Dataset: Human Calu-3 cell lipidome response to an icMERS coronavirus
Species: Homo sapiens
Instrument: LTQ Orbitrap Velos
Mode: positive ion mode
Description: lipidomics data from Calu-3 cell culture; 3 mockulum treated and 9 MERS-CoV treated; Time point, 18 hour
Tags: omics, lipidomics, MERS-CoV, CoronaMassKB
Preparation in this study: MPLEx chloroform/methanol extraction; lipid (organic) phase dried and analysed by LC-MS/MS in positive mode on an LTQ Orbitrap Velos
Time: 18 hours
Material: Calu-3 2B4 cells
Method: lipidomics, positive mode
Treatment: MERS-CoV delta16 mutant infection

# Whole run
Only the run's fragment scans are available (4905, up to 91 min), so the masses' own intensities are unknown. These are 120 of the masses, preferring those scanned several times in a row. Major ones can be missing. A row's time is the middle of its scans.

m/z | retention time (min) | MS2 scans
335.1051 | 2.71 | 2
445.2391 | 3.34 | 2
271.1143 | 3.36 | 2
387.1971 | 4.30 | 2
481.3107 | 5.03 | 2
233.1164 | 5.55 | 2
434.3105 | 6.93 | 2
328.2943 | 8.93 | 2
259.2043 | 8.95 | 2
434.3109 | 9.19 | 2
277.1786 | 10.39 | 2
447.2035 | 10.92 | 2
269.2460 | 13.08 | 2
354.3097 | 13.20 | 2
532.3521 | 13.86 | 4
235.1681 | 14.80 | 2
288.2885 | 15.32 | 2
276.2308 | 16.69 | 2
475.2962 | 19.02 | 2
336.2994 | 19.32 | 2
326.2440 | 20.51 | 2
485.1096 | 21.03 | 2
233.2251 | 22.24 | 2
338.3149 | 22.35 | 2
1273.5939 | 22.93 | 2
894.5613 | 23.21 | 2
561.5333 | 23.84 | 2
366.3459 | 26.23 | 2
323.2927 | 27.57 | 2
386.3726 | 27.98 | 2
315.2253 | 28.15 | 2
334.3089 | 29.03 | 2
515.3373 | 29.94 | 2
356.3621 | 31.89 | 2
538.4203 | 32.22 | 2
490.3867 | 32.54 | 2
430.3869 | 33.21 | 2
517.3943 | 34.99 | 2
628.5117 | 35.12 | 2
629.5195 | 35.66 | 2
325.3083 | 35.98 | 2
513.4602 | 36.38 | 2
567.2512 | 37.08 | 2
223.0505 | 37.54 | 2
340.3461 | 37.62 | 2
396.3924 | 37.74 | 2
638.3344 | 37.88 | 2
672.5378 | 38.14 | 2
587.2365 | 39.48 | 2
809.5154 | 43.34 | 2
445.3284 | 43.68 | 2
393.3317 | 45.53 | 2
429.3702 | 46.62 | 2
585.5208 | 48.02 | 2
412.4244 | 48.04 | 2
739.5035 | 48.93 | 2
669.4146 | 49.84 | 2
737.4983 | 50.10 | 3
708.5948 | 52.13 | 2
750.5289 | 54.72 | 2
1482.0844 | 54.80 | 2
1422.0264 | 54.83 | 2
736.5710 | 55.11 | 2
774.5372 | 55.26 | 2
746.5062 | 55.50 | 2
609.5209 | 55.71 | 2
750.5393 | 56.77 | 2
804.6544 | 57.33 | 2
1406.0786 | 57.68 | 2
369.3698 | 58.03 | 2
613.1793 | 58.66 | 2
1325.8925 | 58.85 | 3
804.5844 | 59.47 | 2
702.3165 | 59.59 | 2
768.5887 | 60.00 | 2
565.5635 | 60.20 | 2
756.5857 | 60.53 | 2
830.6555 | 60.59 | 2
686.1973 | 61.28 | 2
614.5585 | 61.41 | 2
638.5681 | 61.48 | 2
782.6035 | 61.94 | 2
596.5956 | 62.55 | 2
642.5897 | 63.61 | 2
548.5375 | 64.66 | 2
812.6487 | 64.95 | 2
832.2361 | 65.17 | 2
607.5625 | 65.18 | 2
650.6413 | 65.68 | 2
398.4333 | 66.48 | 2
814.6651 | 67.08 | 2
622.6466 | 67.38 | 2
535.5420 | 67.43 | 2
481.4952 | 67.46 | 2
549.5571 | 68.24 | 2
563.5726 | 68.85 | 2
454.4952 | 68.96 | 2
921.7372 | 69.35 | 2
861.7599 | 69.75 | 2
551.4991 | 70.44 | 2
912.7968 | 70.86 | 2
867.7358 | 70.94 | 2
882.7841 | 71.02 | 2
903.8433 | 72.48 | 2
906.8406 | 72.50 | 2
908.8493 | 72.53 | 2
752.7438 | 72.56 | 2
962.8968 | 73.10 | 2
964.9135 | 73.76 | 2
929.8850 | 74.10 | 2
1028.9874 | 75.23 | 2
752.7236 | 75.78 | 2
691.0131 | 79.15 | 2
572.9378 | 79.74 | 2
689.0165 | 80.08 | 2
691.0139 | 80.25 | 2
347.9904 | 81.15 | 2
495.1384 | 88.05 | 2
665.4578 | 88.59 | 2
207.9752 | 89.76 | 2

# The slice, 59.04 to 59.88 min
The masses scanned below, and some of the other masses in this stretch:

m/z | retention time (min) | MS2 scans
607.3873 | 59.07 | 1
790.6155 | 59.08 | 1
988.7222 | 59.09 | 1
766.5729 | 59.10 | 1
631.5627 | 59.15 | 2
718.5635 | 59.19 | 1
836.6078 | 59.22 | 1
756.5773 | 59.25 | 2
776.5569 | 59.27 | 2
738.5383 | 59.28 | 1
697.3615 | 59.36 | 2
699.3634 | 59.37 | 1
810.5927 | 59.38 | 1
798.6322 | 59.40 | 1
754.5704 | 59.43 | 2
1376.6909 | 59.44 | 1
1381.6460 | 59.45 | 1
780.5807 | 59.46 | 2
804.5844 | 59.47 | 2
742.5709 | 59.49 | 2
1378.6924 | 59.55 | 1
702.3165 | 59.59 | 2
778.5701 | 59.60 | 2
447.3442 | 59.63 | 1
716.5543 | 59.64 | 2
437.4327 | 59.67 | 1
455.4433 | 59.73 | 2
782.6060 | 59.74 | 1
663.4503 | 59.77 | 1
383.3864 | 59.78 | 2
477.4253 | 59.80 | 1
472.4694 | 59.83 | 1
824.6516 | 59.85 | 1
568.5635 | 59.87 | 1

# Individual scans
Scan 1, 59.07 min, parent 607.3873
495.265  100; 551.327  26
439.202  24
Likely formula C38H55O4P ([M+H]+, ion C38H56O4P+).
Ranked candidates for C38H55O4P [M+H]+:
  CC(C)(C)c1ccc(OP(=O)(Oc2ccc(C(C)(C)C)cc2C(C)(C)C)Oc2ccc(C(C)(C)C)cc2C(C)(C)C)cc1 (in silico) 16%
  (2-tert-butylphenyl) bis(2,4-ditert-butylphenyl) phosphate, CC(C)(C)c1ccc(OP(=O)(Oc2ccccc2C(C)(C)C)Oc2ccc(C(C)(C)C)cc2C(C)(C)C)c(C(C)(C)C)c1 4%
  none of these 80%
Peak formulas, by exact mass:
  m/z 439.202 C26H32O4P+
  m/z 495.265 C30H40O4P+
  m/z 551.327 C34H48O4P+

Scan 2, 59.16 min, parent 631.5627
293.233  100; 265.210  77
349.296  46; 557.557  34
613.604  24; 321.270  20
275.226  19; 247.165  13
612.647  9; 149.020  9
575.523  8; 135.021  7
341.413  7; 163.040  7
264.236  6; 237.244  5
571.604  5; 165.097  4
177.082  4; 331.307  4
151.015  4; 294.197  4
Best ion formula, uncertain: C41H75O4+. A better scan would help confirm this.

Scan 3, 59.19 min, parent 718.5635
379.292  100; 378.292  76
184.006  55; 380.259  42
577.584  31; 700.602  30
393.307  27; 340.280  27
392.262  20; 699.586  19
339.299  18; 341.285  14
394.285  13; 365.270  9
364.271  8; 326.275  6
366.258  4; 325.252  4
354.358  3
Best ion formula, uncertain: C40H79NO7P+. The selected precursor is its M+2 isotope peak.

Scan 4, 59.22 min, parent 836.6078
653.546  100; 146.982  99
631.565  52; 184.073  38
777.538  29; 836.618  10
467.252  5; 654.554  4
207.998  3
Likely formula C46H88NO8P ([M+Na]+, ion C46H88NNaO8P+). A better scan would help confirm this.
Peak formulas, by exact mass:
  m/z 146.982 C2H5NaO4P+
  m/z 467.252 C23H41NaO6P+
  m/z 777.538 C43H79NaO8P+
  m/z 836.618 C46H88NNaO8P+ precursor

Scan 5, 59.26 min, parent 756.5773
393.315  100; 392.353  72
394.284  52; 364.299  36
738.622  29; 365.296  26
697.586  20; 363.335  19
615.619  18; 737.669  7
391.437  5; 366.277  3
Best ion formula, uncertain: C43H81NO7P+. The selected precursor is its M+2 isotope peak.

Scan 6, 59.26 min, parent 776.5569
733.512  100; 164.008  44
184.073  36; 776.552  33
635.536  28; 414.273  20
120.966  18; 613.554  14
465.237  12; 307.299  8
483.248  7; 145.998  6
Best ion formula, uncertain: C45H79NO7P+. A better scan would help confirm this.
Peak formulas, by exact mass:
  m/z 184.073 C5H15NO4P+
  m/z 307.299 C21H39O+
  m/z 483.248 C25H40O7P+
  m/z 613.554 C41H73O3+
  m/z 733.512 C43H74O7P+
  m/z 776.552 C45H79NO7P+ precursor

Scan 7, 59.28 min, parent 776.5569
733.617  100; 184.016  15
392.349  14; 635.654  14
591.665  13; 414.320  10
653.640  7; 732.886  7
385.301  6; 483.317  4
Best ion formula, uncertain: C45H79NO7P+. A better scan would help confirm this. Some main peaks are unassigned, so the spectrum may be mixed.

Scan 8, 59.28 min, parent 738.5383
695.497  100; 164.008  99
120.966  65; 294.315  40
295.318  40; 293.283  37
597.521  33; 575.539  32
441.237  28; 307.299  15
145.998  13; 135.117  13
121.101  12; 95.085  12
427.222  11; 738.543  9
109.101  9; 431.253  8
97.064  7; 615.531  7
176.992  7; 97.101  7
Best ion formula, uncertain: C40H78NNaO7P+. A better scan would help confirm this.
Peak formulas, by exact mass:
  m/z 95.085 C7H11+
  m/z 97.064 C6H9O+
  m/z 97.101 C7H13+
  m/z 109.101 C8H13+
  m/z 121.101 C9H13+
  m/z 135.117 C10H15+
  m/z 145.998 C2H6NNaO3P+
  m/z 164.008 C2H8NNaO4P+
  m/z 176.992 C3H7NaO5P+
  m/z 293.283 C20H37O+
  m/z 294.315 C20H40N+
  m/z 307.299 C21H39O+
  m/z 427.222 C20H37NaO6P+
  m/z 431.253 C20H41NaO6P+
  m/z 441.237 C21H39NaO6P+
  m/z 597.521 C38H70NaO3+
  m/z 615.531 C38H72NaO4+
  m/z 695.497 C38H73NaO7P+
  m/z 738.543 C40H78NNaO7P+ precursor

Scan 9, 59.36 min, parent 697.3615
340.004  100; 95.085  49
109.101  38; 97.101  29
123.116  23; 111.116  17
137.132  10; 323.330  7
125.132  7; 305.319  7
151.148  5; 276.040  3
Fragments with one fitting formula: 151.148 C11H19+, 137.132 C10H17+, 125.132 C9H17+, 123.116 C9H15+, 111.116 C8H15+, 109.101 C8H13+, 97.101 C7H13+, 95.085 C7H11+.

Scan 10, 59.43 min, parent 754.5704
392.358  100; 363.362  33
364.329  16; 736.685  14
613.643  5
The ion is C43H81NO7P+. A better scan would help confirm this.

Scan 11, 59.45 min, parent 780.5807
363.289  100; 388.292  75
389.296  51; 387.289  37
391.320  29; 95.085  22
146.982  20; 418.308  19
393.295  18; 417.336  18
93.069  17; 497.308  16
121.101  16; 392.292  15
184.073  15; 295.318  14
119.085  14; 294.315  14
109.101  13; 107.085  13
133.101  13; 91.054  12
Fragments with one fitting formula: 133.101 C10H13+, 121.101 C9H13+, 119.085 C9H11+, 109.101 C8H13+, 107.085 C8H11+, 95.085 C7H11+, 93.069 C7H9+, 91.054 C7H7+.

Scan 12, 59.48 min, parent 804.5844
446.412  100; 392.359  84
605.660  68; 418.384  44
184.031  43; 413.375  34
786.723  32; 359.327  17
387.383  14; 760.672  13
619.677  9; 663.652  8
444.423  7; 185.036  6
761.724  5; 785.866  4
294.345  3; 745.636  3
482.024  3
The ion is C47H83NO7P+. A better scan would help confirm this.

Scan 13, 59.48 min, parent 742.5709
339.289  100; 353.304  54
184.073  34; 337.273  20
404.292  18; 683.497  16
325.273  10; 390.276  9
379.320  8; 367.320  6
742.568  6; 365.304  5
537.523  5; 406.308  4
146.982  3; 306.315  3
Best ion formula, uncertain: C42H81NO7P+.
Peak formulas, by exact mass:
  m/z 184.073 C5H15NO4P+
  m/z 325.273 C20H37O3+
  m/z 337.273 C21H37O3+
  m/z 339.289 C21H39O3+
  m/z 353.304 C22H41O3+
  m/z 365.304 C23H41O3+
  m/z 367.320 C23H43O3+
  m/z 379.320 C24H43O3+
  m/z 390.276 C20H41NO4P+
  m/z 404.292 C21H43NO4P+
  m/z 537.523 C35H69O3+
  m/z 683.497 C39H72O7P+
  m/z 742.568 C42H81NO7P+ precursor

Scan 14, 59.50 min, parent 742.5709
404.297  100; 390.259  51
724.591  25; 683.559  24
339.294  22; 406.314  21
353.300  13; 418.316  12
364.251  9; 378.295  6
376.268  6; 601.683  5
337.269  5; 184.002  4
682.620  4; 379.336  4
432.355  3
Best ion formula, uncertain: C42H81NO7P+. A better scan would help confirm this.

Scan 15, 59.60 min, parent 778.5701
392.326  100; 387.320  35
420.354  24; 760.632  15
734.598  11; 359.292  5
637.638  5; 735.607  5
Best ion formula, uncertain: C45H81NO7P+.
Peak formulas, by exact mass:
  m/z 392.326 C25H44O3+•

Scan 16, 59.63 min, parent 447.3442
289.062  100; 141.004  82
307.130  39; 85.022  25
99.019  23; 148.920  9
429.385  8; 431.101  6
Best ion formula, uncertain: C28H47O4+. A better scan would help confirm this. Some main peaks are unassigned, so the spectrum may be mixed.

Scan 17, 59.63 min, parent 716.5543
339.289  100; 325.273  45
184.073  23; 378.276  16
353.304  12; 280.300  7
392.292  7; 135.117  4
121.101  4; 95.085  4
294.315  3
Likely formula C40H78NO7P ([M+H]+, ion C40H79NO7P+). Class: Glycerophospholipids.
Peak formulas, by exact mass:
  m/z 184.073 C5H15NO4P+
  m/z 280.300 C19H38N+
  m/z 325.273 C20H37O3+
  m/z 339.289 C21H39O3+
  m/z 353.304 C22H41O3+
  m/z 378.276 C19H41NO4P+
  m/z 392.292 C20H43NO4P+

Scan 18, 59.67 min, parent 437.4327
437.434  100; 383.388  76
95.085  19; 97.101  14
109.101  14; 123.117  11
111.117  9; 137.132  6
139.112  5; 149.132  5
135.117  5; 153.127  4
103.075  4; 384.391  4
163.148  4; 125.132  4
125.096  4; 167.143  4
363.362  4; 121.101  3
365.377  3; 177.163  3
Candidate ion formulas, none certain: C29H57O2+, score 0.89. If C29H57O2+: assigned ions: 383.388 C25H51O2+, 365.377 C25H49O+, 363.362 C25H47O+, 167.143 C11H19O+, 163.148 C12H19+, 153.127 C10H17O+, 149.132 C11H17+, 139.112 C9H15O+, 137.132 C10H17+, 135.117 C10H15+, 125.132 C9H17+, 125.096 C8H13O+, 123.117 C9H15+, 121.101 C9H13+, 111.117 C8H15+, 109.101 C8H13+, 103.075 C5H11O2+, 97.101 C7H13+, 95.085 C7H11+.

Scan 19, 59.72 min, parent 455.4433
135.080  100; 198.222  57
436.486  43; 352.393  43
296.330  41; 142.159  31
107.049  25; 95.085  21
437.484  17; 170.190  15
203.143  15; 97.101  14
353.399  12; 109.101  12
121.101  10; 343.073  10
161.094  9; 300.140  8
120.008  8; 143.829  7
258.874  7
Best ion formula, uncertain: C29H59O3+. A better scan would help confirm this.

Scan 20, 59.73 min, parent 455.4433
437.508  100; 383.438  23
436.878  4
Best ion formula, uncertain: C29H59O3+. A better scan would help confirm this. Some main peaks are unassigned, so the spectrum may be mixed.

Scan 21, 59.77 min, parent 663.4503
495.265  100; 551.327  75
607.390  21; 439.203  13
[M+H]+ of C42H63O4P; probably Tris(2,4-di-tert-butylphenyl)phosphate, CC(C)(C)c1ccc(OP(=O)(Oc2ccc(C(C)(C)C)cc2C(C)(C)C)Oc2ccc(C(C)(C)C)cc2C(C)(C)C)c(C(C)(C)C)c1 or a near isomer. Class: Organic phosphoric acids and derivatives.
Ranked candidates for C42H63O4P [M+H]+:
  Tris(2,4-di-tert-butylphenyl)phosphate, CC(C)(C)c1ccc(OP(=O)(Oc2ccc(C(C)(C)C)cc2C(C)(C)C)Oc2ccc(C(C)(C)C)cc2C(C)(C)C)c(C(C)(C)C)c1 40%
  tris(3,5-ditert-butylphenyl) phosphate, CC(C)(C)c1cc(OP(=O)(Oc2cc(C(C)(C)C)cc(C(C)(C)C)c2)Oc2cc(C(C)(C)C)cc(C(C)(C)C)c2)cc(C(C)(C)C)c1 4%
  none of these 56%
Peak formulas, by exact mass:
  m/z 439.203 C26H32O4P+
  m/z 495.265 C30H40O4P+
  m/z 551.327 C34H48O4P+
  m/z 607.390 C38H56O4P+

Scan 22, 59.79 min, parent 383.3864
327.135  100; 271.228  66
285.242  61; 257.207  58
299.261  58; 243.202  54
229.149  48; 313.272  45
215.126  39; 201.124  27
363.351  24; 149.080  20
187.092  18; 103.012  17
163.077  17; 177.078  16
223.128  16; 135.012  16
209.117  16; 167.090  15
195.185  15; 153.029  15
Best ion formula, uncertain: C25H51O2+. Some main peaks are unassigned, so the spectrum may be mixed.

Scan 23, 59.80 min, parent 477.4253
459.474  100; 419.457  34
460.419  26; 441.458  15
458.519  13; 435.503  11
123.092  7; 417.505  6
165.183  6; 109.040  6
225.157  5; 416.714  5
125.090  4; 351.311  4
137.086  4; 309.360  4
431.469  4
Best ion formula, uncertain: C29H58NaO3+. This ion alone may not settle the call.

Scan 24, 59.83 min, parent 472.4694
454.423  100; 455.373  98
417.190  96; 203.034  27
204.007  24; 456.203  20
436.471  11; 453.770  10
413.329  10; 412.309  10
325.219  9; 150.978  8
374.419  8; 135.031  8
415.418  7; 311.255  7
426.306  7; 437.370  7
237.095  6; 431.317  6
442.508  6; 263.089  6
Best ion formula, uncertain: C29H62NO3+. A better scan would help confirm this.

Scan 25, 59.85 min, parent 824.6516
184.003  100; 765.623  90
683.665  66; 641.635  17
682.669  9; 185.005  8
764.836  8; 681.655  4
Best ion formula, uncertain: C48H91NO7P+. A better scan would help confirm this.

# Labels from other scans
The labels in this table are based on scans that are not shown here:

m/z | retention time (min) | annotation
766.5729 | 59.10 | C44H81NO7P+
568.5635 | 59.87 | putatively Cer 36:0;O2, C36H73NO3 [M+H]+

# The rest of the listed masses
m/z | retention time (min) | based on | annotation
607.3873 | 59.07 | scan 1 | probably C38H55O4P [M+H]+
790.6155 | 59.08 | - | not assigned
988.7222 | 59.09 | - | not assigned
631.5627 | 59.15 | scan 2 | tentatively C41H75O4+
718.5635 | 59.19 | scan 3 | perhaps an isotope peak of C40H79NO7P+
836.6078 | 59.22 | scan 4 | probably C46H88NO8P [M+Na]+
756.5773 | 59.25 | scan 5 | perhaps an isotope peak of C43H81NO7P+
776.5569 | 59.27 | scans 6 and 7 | tentatively C45H79NO7P+
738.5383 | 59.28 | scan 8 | tentatively C40H78NNaO7P+
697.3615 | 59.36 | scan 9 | not assigned
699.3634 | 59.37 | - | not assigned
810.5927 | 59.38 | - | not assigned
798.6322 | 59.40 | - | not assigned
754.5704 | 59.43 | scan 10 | probably C43H81NO7P+
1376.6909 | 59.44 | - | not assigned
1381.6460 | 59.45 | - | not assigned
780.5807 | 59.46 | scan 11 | not assigned
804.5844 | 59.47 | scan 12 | probably C47H83NO7P+
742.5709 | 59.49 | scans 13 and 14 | tentatively C42H81NO7P+
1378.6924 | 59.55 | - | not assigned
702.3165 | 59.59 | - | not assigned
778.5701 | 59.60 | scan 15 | tentatively C45H81NO7P+
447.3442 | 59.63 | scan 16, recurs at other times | tentatively C28H47O4+ (the spectrum may be mixed) (perhaps background, or a peak's tail)
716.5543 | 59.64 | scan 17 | probably C40H78NO7P [M+H]+
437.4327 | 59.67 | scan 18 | not assigned
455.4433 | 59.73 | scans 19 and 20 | tentatively C29H59O3+
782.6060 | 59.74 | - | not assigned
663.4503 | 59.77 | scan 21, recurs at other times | likely Tris(2,4-di-tert-butylphenyl)phosphate or an isomer, C42H63O4P [M+H]+, usually a lab contaminant (perhaps background, or a peak's tail)
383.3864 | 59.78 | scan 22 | tentatively C25H51O2+ (the spectrum may be mixed)
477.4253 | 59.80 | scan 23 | tentatively C29H58NaO3+
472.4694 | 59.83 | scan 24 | tentatively C29H62NO3+
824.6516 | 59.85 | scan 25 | tentatively C48H91NO7P+